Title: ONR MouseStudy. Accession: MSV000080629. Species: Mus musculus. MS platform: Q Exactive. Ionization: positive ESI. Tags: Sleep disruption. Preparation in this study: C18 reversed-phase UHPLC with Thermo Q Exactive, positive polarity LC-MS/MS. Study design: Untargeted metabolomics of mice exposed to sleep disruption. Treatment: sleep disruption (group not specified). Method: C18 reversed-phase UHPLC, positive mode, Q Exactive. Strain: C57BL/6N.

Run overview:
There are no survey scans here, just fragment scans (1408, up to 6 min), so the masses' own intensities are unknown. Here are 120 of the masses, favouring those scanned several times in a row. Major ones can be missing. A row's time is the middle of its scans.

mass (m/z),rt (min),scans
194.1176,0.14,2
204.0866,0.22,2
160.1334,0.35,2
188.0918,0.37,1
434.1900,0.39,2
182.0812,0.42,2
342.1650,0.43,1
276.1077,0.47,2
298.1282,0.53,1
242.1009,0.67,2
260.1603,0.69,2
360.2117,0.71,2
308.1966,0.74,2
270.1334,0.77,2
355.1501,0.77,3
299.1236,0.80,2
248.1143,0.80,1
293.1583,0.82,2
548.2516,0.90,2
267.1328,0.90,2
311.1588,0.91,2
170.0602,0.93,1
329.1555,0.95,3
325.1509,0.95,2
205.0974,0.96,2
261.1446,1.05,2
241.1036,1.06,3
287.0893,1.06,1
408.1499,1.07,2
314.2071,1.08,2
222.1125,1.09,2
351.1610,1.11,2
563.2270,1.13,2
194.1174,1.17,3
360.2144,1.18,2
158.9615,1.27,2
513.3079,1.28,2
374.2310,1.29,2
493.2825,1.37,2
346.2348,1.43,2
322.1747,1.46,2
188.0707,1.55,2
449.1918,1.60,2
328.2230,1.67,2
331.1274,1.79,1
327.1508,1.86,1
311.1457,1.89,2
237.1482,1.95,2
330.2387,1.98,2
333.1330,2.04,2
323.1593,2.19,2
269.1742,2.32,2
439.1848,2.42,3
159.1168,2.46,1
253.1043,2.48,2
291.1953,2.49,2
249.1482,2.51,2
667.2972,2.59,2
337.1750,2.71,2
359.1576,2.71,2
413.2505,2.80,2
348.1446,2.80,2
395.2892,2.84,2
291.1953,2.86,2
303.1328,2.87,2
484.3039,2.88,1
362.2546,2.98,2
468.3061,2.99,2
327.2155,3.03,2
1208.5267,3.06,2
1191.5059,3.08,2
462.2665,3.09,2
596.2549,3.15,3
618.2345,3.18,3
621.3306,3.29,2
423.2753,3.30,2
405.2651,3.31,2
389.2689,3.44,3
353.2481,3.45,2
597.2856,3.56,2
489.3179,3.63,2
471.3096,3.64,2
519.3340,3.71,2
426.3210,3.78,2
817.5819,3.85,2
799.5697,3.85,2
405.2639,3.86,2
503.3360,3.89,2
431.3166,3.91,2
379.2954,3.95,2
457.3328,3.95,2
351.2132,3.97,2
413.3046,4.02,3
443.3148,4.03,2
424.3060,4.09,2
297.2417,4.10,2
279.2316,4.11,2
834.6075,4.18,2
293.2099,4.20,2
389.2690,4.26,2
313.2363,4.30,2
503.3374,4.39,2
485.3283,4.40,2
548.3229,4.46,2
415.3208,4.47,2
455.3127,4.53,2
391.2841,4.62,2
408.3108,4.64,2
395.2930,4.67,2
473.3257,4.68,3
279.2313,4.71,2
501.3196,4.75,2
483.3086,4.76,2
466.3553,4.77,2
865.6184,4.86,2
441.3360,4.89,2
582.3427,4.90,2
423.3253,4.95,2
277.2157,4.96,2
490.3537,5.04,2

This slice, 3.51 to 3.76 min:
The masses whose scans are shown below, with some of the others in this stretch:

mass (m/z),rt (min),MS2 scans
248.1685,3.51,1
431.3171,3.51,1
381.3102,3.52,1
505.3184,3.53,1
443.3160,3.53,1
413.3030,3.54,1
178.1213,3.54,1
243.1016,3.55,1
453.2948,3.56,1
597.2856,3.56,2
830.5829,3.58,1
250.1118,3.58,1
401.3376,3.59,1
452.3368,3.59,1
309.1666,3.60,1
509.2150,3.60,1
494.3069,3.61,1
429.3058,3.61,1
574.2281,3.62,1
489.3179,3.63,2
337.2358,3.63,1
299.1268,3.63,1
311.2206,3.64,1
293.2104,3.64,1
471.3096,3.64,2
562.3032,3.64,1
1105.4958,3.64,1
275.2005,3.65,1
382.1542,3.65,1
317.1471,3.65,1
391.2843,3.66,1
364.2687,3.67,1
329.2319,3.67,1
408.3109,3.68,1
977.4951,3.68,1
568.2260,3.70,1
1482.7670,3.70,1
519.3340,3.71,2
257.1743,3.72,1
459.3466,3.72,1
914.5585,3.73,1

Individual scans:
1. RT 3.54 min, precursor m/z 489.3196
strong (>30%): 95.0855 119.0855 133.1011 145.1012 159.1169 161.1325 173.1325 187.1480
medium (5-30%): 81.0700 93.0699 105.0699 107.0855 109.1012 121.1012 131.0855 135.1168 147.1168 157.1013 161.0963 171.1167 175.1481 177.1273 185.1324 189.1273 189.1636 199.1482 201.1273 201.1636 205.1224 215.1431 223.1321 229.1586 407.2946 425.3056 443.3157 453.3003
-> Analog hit: Arjungenin | CC1(C)CCC2(C(=O)O)CCC3(C)C(=CCC4C5(C)CC(O)C(O)C(C)(CO)C5CCC43C)C2C1O | [M+H-H2O]+ | delta +1.9793 | +O -CH2. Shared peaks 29, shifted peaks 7. That gives C29H45O6+. The formula is firmer than the structure.
Annotated peaks: m/z 93.0699 C7H9+ | m/z 95.0855 C7H11+ | m/z 105.0699 C8H9+ | m/z 109.1012 C8H13+ | m/z 119.0855 C9H11+ | m/z 131.0855 C10H11+ | m/z 135.1168 C10H15+ | m/z 157.1013 C12H13+ | m/z 159.1169 C12H15+ | m/z 161.0963 C11H13O+ | m/z 161.1325 C12H17+ | m/z 171.1167 C13H15+ | m/z 173.1325 C13H17+ | m/z 175.1481 C13H19+ | m/z 177.1273 C12H17O+ | m/z 185.1324 C14H17+ | m/z 187.1480 C14H19+ | m/z 189.1273 C13H17O+ | m/z 189.1636 C14H21+ | m/z 199.1482 C15H19+ | m/z 201.1273 C14H17O+ | m/z 201.1636 C15H21+ | m/z 223.1321 C13H19O3+ | m/z 229.1586 C16H21O+ | m/z 407.2946 C28H39O2+ | m/z 443.3157 C28H43O4+ (CH2O2 lost) | m/z 453.3003 C29H41O4+ (2 H2O lost)

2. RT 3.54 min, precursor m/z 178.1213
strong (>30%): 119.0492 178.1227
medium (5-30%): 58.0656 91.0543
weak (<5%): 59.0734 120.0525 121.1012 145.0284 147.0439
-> The ion is C11H16NO+. (p = 1.00).
Chance of each structure for C11H16NO [M]+: (2-formylphenyl)methyl-trimethylazanium, C[N+](C)(C)Cc1ccccc1C=O (0.16) | trimethyl(phenacyl)azanium, C[N+](C)(C)CC(=O)c1ccccc1 (0.09) | (3-formylphenyl)methyl-trimethylazanium, C[N+](C)(C)Cc1cccc(C=O)c1 (0.06) | none of these (0.69)
Annotated peaks: m/z 58.0656 C3H8N+ | m/z 91.0543 C7H7+ (C4H9NO lost) | m/z 119.0492 C8H7O+ (C3H9N lost) | m/z 178.1227 precursor

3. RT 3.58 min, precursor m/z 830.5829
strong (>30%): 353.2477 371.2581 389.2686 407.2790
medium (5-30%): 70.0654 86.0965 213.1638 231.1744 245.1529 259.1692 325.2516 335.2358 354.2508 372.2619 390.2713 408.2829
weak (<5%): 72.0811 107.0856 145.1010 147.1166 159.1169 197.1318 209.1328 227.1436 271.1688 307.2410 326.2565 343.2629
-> Best ion formula, uncertain: C48H80NO10+. This ion alone may not settle the call. (p = 0.69).
Annotated peaks: m/z 70.0654 C4H8N+ | m/z 86.0965 C5H12N+ | m/z 159.1169 C12H15+ | m/z 213.1638 C16H21+ | m/z 231.1744 C16H23O+ | m/z 245.1529 C16H21O2+ | m/z 259.1692 C17H23O2+ | m/z 325.2516 C23H33O+ | m/z 335.2358 C24H31O+ | m/z 343.2629 C23H35O2+ | m/z 353.2477 C24H33O2+ | m/z 371.2581 C24H35O3+ | m/z 389.2686 C24H37O4+ | m/z 407.2790 C24H39O5+

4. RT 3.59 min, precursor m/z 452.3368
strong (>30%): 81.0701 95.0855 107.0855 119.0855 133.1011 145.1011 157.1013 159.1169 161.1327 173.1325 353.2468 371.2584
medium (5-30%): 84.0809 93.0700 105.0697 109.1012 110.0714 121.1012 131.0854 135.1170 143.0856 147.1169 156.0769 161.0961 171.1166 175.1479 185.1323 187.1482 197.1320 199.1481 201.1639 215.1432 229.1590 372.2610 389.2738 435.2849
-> Likely formula C26H42O5 ([M+NH4]+, ion C26H46NO5+). (p = 0.81).
Annotated peaks: m/z 81.0701 C6H9+ | m/z 93.0700 C7H9+ | m/z 95.0855 C7H11+ | m/z 105.0697 C8H9+ | m/z 107.0855 C8H11+ | m/z 109.1012 C8H13+ | m/z 119.0855 C9H11+ | m/z 131.0854 C10H11+ | m/z 135.1170 C10H15+ | m/z 143.0856 C11H11+ | m/z 157.1013 C12H13+ | m/z 159.1169 C12H15+ | m/z 161.0961 C11H13O+ | m/z 161.1327 C12H17+ | m/z 171.1166 C13H15+ | m/z 173.1325 C13H17+ | m/z 175.1479 C13H19+ | m/z 185.1323 C14H17+ | m/z 187.1482 C14H19+ | m/z 197.1320 C15H17+ | m/z 199.1481 C15H19+ | m/z 201.1639 C15H21+ | m/z 215.1432 C15H19O+ | m/z 229.1590 C16H21O+ | m/z 353.2468 C24H33O2+ | m/z 371.2584 C24H35O3+

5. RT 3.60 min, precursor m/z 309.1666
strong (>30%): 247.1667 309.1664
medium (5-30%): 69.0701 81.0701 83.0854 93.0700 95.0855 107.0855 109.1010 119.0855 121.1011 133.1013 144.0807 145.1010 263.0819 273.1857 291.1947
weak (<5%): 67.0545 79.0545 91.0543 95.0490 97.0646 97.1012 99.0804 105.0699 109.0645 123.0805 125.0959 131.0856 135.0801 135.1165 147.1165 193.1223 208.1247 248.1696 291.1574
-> Likely formula C15H26O5 ([M+Na]+, ion C15H26NaO5+). (p = 0.94).
Annotated peaks: m/z 67.0545 C5H7+ | m/z 69.0701 C5H9+ | m/z 79.0545 C6H7+ | m/z 81.0701 C6H9+ | m/z 83.0854 C6H11+ | m/z 91.0543 C7H7+ | m/z 93.0700 C7H9+ | m/z 95.0490 C6H7O+ | m/z 95.0855 C7H11+ | m/z 97.0646 C6H9O+ | m/z 97.1012 C7H13+ | m/z 99.0804 C6H11O+ | m/z 105.0699 C8H9+ | m/z 107.0855 C8H11+ | m/z 109.0645 C7H9O+ | m/z 109.1010 C8H13+ | m/z 119.0855 C9H11+ | m/z 123.0805 C8H11O+ | m/z 125.0959 C8H13O+ | m/z 131.0856 C10H11+ | m/z 135.0801 C9H11O+ | m/z 135.1165 C10H15+ | m/z 193.1223 C12H17O2+ | m/z 247.1667 C14H24NaO2+ (CH2O3 lost) | m/z 291.1574 C15H24NaO4+ (H2O lost) | m/z 309.1664 precursor

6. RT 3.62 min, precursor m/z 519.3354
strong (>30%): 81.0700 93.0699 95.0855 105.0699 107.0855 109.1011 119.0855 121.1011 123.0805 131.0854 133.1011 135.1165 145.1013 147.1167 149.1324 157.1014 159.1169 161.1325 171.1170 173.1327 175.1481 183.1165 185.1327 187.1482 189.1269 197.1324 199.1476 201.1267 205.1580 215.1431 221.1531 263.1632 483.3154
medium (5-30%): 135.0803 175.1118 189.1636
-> Likely formula C30H46O7 ([M+H]+, ion C30H47O7+). (p = 0.93).
Annotated peaks: m/z 81.0700 C6H9+ | m/z 93.0699 C7H9+ | m/z 95.0855 C7H11+ | m/z 105.0699 C8H9+ | m/z 107.0855 C8H11+ | m/z 109.1011 C8H13+ | m/z 119.0855 C9H11+ | m/z 123.0805 C8H11O+ | m/z 131.0854 C10H11+ | m/z 135.0803 C9H11O+ | m/z 135.1165 C10H15+ | m/z 149.1324 C11H17+ | m/z 157.1014 C12H13+ | m/z 159.1169 C12H15+ | m/z 161.1325 C12H17+ | m/z 171.1170 C13H15+ | m/z 173.1327 C13H17+ | m/z 175.1118 C12H15O+ | m/z 175.1481 C13H19+ | m/z 183.1165 C14H15+ | m/z 185.1327 C14H17+ | m/z 187.1482 C14H19+ | m/z 189.1269 C13H17O+ | m/z 189.1636 C14H21+ | m/z 197.1324 C15H17+ | m/z 199.1476 C15H19+ | m/z 201.1267 C14H17O+ | m/z 205.1580 C14H21O+ | m/z 215.1431 C15H19O+ | m/z 221.1531 C14H21O2+ | m/z 263.1632 C16H23O3+

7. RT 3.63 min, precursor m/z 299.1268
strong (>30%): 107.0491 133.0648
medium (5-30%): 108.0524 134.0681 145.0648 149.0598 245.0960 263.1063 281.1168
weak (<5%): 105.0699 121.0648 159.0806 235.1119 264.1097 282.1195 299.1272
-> C18H18O4, seen as [M+H]+. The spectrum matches Enterolactone, c1(O)cccc(CC2COC(=O)C2Cc2cccc(O)c2)c1 (MSI level 2).
Annotated peaks: m/z 105.0699 C8H9+ | m/z 107.0491 C7H7O+ | m/z 121.0648 C8H9O+ | m/z 133.0648 C9H9O+ | m/z 145.0648 C10H9O+ | m/z 149.0598 C9H9O2+ | m/z 159.0806 C11H11O+ | m/z 235.1119 C17H15O+ (CH2O2 + H2O lost) | m/z 245.0960 C18H13O+ (3 H2O lost) | m/z 263.1063 C18H15O2+ (2 H2O lost) | m/z 281.1168 C18H17O3+ (H2O lost) | m/z 299.1272 precursor

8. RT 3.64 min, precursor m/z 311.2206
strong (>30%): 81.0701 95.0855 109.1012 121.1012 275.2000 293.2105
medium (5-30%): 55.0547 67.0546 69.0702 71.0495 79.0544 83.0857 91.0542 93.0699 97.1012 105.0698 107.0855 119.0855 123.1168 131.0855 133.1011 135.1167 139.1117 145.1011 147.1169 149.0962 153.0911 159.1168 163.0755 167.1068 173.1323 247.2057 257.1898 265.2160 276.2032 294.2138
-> The ion is C18H31O4+. (p = 1.00). Class: Fatty Acyls.
Annotated peaks: m/z 55.0547 C4H7+ | m/z 67.0546 C5H7+ | m/z 69.0702 C5H9+ | m/z 71.0495 C4H7O+ | m/z 79.0544 C6H7+ | m/z 81.0701 C6H9+ | m/z 83.0857 C6H11+ | m/z 91.0542 C7H7+ | m/z 93.0699 C7H9+ | m/z 95.0855 C7H11+ | m/z 97.1012 C7H13+ | m/z 105.0698 C8H9+ | m/z 107.0855 C8H11+ | m/z 109.1012 C8H13+ | m/z 119.0855 C9H11+ | m/z 123.1168 C9H15+ | m/z 131.0855 C10H11+ | m/z 135.1167 C10H15+ | m/z 139.1117 C9H15O+ | m/z 149.0962 C10H13O+ | m/z 153.0911 C9H13O2+ | m/z 159.1168 C12H15+ | m/z 163.0755 C10H11O2+ | m/z 167.1068 C10H15O2+ | m/z 247.2057 C17H27O+ (CH2O2 + H2O lost) | m/z 257.1898 C18H25O+ (3 H2O lost) | m/z 265.2160 C17H29O2+ (CH2O2 lost) | m/z 275.2000 C18H27O2+ (2 H2O lost) | m/z 293.2105 C18H29O3+ (H2O lost)

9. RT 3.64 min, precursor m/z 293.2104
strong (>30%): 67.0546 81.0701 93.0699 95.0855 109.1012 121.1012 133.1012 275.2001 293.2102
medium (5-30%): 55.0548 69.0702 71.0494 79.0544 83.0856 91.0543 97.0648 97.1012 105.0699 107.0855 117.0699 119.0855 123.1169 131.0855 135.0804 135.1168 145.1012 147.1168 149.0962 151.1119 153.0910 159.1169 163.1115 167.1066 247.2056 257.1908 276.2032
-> The ion is C18H29O3+. (p = 1.00). Class: Fatty Acyls.
Annotated peaks: m/z 55.0548 C4H7+ | m/z 67.0546 C5H7+ | m/z 69.0702 C5H9+ | m/z 71.0494 C4H7O+ | m/z 79.0544 C6H7+ | m/z 81.0701 C6H9+ | m/z 83.0856 C6H11+ | m/z 91.0543 C7H7+ | m/z 93.0699 C7H9+ | m/z 95.0855 C7H11+ | m/z 97.0648 C6H9O+ | m/z 97.1012 C7H13+ | m/z 105.0699 C8H9+ | m/z 107.0855 C8H11+ | m/z 109.1012 C8H13+ | m/z 117.0699 C9H9+ | m/z 119.0855 C9H11+ | m/z 123.1169 C9H15+ | m/z 131.0855 C10H11+ | m/z 135.0804 C9H11O+ | m/z 135.1168 C10H15+ | m/z 149.0962 C10H13O+ | m/z 151.1119 C10H15O+ | m/z 153.0910 C9H13O2+ | m/z 159.1169 C12H15+ | m/z 163.1115 C11H15O+ | m/z 167.1066 C10H15O2+ | m/z 247.2056 C17H27O+ (CH2O2 lost) | m/z 257.1908 C18H25O+ (2 H2O lost) | m/z 275.2001 C18H27O2+ (H2O lost) | m/z 293.2102 precursor

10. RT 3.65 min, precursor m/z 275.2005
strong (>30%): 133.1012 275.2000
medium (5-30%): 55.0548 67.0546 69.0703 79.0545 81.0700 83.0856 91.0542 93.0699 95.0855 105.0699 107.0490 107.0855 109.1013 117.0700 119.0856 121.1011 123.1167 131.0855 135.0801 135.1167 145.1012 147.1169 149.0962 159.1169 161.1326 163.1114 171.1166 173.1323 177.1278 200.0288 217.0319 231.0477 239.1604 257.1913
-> The ion is C18H27O2+. (p = 1.00). Class: Fatty Acyls. May be an in-source fragment.
Annotated peaks: m/z 55.0548 C4H7+ | m/z 67.0546 C5H7+ | m/z 69.0703 C5H9+ | m/z 79.0545 C6H7+ | m/z 81.0700 C6H9+ | m/z 83.0856 C6H11+ | m/z 91.0542 C7H7+ | m/z 93.0699 C7H9+ | m/z 95.0855 C7H11+ | m/z 105.0699 C8H9+ | m/z 107.0490 C7H7O+ | m/z 107.0855 C8H11+ | m/z 109.1013 C8H13+ | m/z 117.0700 C9H9+ | m/z 119.0856 C9H11+ | m/z 123.1167 C9H15+ | m/z 131.0855 C10H11+ | m/z 135.0801 C9H11O+ | m/z 135.1167 C10H15+ | m/z 149.0962 C10H13O+ | m/z 159.1169 C12H15+ | m/z 161.1326 C12H17+ | m/z 163.1114 C11H15O+ | m/z 171.1166 C13H15+ | m/z 173.1323 C13H17+ | m/z 177.1278 C12H17O+ (C6H10O lost) | m/z 257.1913 C18H25O+ (H2O lost) | m/z 275.2000 precursor

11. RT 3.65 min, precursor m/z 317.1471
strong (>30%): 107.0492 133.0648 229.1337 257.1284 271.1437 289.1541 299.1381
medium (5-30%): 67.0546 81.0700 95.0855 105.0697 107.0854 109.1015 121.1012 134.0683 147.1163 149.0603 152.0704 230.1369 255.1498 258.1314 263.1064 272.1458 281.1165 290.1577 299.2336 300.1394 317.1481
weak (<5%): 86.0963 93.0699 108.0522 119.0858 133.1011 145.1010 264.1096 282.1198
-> Likely formula C17H20N2O4 ([M+H]+, ion C17H21N2O4+). (p = 0.72).
Annotated peaks: m/z 67.0546 C5H7+ | m/z 81.0700 C6H9+ | m/z 86.0963 C5H12N+ | m/z 93.0699 C7H9+ | m/z 95.0855 C7H11+ | m/z 105.0697 C8H9+ | m/z 107.0492 C7H7O+ | m/z 107.0854 C8H11+ | m/z 109.1015 C8H13+ | m/z 119.0858 C9H11+ | m/z 133.0648 C9H9O+ | m/z 149.0603 C9H9O2+ | m/z 152.0704 C8H10NO2+ | m/z 229.1337 C14H17N2O+ (C3H4O3 lost) | m/z 255.1498 C16H19N2O+ (CH2O3 lost) | m/z 257.1284 C15H17N2O2+ (C2H4O2 lost) | m/z 271.1437 C16H19N2O2+ (CH2O2 lost) | m/z 289.1541 C16H21N2O3+ (CO lost) | m/z 299.1381 C17H19N2O3+ (H2O lost) | m/z 317.1481 precursor

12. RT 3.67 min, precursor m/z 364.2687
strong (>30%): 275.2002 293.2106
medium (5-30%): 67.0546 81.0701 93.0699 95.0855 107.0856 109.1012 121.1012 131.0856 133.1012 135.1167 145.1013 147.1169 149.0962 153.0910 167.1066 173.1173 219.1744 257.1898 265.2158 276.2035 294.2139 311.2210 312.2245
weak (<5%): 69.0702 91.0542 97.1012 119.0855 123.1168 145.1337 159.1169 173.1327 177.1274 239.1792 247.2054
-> Likely formula C18H34O6 ([M+NH4]+, ion C18H38NO6+). (p = 0.99). Class: Fatty Acyls.
Annotated peaks: m/z 67.0546 C5H7+ | m/z 81.0701 C6H9+ | m/z 93.0699 C7H9+ | m/z 95.0855 C7H11+ | m/z 107.0856 C8H11+ | m/z 109.1012 C8H13+ | m/z 119.0855 C9H11+ | m/z 131.0856 C10H11+ | m/z 135.1167 C10H15+ | m/z 149.0962 C10H13O+ | m/z 153.0910 C9H13O2+ | m/z 159.1169 C12H15+ | m/z 167.1066 C10H15O2+ | m/z 173.1173 C9H17O3+ | m/z 177.1274 C12H17O+ | m/z 219.1744 C15H23O+ | m/z 247.2054 C17H27O+ | m/z 265.2158 C17H29O2+ | m/z 275.2002 C18H27O2+ | m/z 293.2106 C18H29O3+ | m/z 311.2210 C18H31O4+ (2 H2O + NH3 lost)

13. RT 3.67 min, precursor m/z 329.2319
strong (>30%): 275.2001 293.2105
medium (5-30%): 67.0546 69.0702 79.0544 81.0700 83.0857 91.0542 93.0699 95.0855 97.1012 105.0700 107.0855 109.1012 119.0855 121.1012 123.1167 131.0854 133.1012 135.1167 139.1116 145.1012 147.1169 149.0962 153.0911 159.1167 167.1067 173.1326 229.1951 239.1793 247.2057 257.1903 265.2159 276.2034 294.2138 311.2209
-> Comes out with scan 12, and together they fit one molecule, C18H34O6, as [M+NH4]+ there and [M+H-H2O]+ here. The ion is then C18H33O5+.
Annotated peaks: m/z 67.0546 C5H7+ | m/z 69.0702 C5H9+ | m/z 79.0544 C6H7+ | m/z 81.0700 C6H9+ | m/z 83.0857 C6H11+ | m/z 91.0542 C7H7+ | m/z 93.0699 C7H9+ | m/z 95.0855 C7H11+ | m/z 97.1012 C7H13+ | m/z 105.0700 C8H9+ | m/z 107.0855 C8H11+ | m/z 109.1012 C8H13+ | m/z 119.0855 C9H11+ | m/z 123.1167 C9H15+ | m/z 131.0854 C10H11+ | m/z 135.1167 C10H15+ | m/z 139.1116 C9H15O+ | m/z 149.0962 C10H13O+ | m/z 153.0911 C9H13O2+ | m/z 159.1167 C12H15+ | m/z 167.1067 C10H15O2+ | m/z 173.1326 C13H17+ | m/z 229.1951 C17H25+ | m/z 239.1793 C18H23+ | m/z 247.2057 C17H27O+ | m/z 257.1903 C18H25O+ | m/z 265.2159 C17H29O2+ (CH2O2 + H2O lost) | m/z 275.2001 C18H27O2+ (3 H2O lost) | m/z 293.2105 C18H29O3+ (2 H2O lost) | m/z 311.2209 C18H31O4+ (H2O lost)

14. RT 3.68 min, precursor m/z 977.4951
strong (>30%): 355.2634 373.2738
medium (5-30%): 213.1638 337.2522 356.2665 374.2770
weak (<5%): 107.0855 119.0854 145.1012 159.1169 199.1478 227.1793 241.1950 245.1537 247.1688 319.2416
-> The ion is C48H81O16S2+. (p = 1.00). Class: Steroids and steroid derivatives.
Chance of each structure for C24H40O8S [2M+H]+: Cholic acid 3-sulfate, CC(CCC(=O)O)C1CCC2C3C(O)CC4CC(OS(=O)(=O)O)CCC4(C)C3CC(O)C12C (0.13) | none of these (0.87)
Annotated peaks: m/z 213.1638 C16H21+ | m/z 241.1950 C18H25+ | m/z 337.2522 C24H33O+ | m/z 355.2634 C24H35O2+ | m/z 373.2738 C24H37O3+

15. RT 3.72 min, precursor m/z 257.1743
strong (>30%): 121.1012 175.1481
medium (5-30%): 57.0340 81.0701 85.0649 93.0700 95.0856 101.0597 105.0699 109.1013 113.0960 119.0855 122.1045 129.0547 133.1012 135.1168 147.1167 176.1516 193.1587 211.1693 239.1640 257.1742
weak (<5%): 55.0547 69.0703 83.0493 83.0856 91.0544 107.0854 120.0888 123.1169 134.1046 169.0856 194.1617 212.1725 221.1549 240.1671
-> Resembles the [M+H]+ spectrum of Dodecanedioic acid (O=C(O)CCCCCCCCCCC(=O)O, m/z 231.1591); the precursor differs by +C2H2. (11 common, 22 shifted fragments) Likely C14H24O4, observed as [M+H]+. The formula is firmer than the structure.
Annotated peaks: m/z 55.0547 C4H7+ | m/z 57.0340 C3H5O+ | m/z 69.0703 C5H9+ | m/z 81.0701 C6H9+ | m/z 83.0493 C5H7O+ | m/z 83.0856 C6H11+ | m/z 85.0649 C5H9O+ | m/z 91.0544 C7H7+ | m/z 93.0700 C7H9+ | m/z 95.0856 C7H11+ | m/z 101.0597 C5H9O2+ | m/z 105.0699 C8H9+ | m/z 107.0854 C8H11+ | m/z 109.1013 C8H13+ | m/z 119.0855 C9H11+ | m/z 123.1169 C9H15+ | m/z 135.1168 C10H15+ | m/z 175.1481 C13H19+ | m/z 193.1587 C13H21O+ (CH2O2 + H2O lost) | m/z 211.1693 C13H23O2+ (CH2O2 lost) | m/z 221.1549 C14H21O2+ (2 H2O lost) | m/z 239.1640 C14H23O3+ (H2O lost) | m/z 257.1742 precursor

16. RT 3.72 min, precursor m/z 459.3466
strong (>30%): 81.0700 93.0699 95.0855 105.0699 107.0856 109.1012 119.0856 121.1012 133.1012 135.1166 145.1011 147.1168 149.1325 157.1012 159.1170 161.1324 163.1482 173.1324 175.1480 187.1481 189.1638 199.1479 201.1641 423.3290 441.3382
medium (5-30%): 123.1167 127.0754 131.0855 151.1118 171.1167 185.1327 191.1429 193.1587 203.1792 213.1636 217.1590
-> Likely formula C29H46O4 ([M+H]+, ion C29H47O4+). (p = 0.81). Class: Prenol lipids.
Annotated peaks: m/z 81.0700 C6H9+ | m/z 93.0699 C7H9+ | m/z 95.0855 C7H11+ | m/z 105.0699 C8H9+ | m/z 107.0856 C8H11+ | m/z 109.1012 C8H13+ | m/z 119.0856 C9H11+ | m/z 123.1167 C9H15+ | m/z 127.0754 C7H11O2+ | m/z 131.0855 C10H11+ | m/z 135.1166 C10H15+ | m/z 149.1325 C11H17+ | m/z 151.1118 C10H15O+ | m/z 157.1012 C12H13+ | m/z 159.1170 C12H15+ | m/z 161.1324 C12H17+ | m/z 163.1482 C12H19+ | m/z 171.1167 C13H15+ | m/z 173.1324 C13H17+ | m/z 175.1480 C13H19+ | m/z 185.1327 C14H17+ | m/z 187.1481 C14H19+ | m/z 189.1638 C14H21+ | m/z 191.1429 C13H19O+ | m/z 193.1587 C13H21O+ | m/z 199.1479 C15H19+ | m/z 201.1641 C15H21+ | m/z 203.1792 C15H23+ | m/z 213.1636 C16H21+ | m/z 217.1590 C15H21O+ | m/z 441.3382 C29H45O3+ (H2O lost)

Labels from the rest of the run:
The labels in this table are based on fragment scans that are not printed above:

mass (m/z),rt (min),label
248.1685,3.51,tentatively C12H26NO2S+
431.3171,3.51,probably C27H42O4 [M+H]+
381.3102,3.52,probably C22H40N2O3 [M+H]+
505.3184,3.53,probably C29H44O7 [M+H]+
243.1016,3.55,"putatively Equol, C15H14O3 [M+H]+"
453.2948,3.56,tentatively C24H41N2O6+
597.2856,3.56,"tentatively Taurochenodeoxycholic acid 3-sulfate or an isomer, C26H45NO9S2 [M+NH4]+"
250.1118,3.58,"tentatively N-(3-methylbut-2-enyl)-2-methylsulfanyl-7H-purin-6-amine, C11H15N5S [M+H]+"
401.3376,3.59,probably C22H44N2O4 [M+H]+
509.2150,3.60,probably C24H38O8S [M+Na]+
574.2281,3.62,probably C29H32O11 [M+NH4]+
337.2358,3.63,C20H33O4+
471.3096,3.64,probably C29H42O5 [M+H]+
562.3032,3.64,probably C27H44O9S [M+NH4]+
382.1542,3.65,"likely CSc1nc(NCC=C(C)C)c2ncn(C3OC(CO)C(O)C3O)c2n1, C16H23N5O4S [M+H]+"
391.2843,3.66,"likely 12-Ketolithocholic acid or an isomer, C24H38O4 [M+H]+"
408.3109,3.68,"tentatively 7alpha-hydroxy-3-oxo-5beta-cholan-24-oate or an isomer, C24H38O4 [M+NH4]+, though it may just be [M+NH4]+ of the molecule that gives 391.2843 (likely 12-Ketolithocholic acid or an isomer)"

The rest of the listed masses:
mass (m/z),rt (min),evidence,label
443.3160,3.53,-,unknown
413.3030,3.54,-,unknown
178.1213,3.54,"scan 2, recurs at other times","C11H16NO+ (perhaps background, or a peak's tail)"
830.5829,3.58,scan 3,tentatively C48H80NO10+
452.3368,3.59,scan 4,probably C26H42O5 [M+NH4]+
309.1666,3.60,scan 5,probably C15H26O5 [M+Na]+
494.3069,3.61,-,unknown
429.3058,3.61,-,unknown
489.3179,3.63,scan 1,C29H45O6+
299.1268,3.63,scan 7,"putatively Enterolactone, C18H18O4 [M+H]+"
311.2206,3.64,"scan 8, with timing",probably [M+H-2H2O]+ of the molecule that gives 364.2687 (C18H34O6)
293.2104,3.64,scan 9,C18H29O3+
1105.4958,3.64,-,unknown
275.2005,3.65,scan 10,C18H27O2+
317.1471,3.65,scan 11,probably C17H20N2O4 [M+H]+
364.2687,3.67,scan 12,probably C18H34O6 [M+NH4]+
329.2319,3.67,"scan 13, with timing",probably [M+H-H2O]+ of the molecule that gives 364.2687 (C18H34O6)
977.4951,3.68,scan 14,C48H81O16S2+
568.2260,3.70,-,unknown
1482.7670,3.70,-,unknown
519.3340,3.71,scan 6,probably C30H46O7 [M+H]+
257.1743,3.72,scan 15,probably C14H24O4 [M+H]+
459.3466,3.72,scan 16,probably C29H46O4 [M+H]+
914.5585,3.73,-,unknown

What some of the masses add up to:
- At 3.67 min, 3 masses probably come from one molecule, C18H34O6: 364.2687 [M+NH4]+, 329.2319 [M+H-H2O]+ and 311.2206 [M+H-2H2O]+.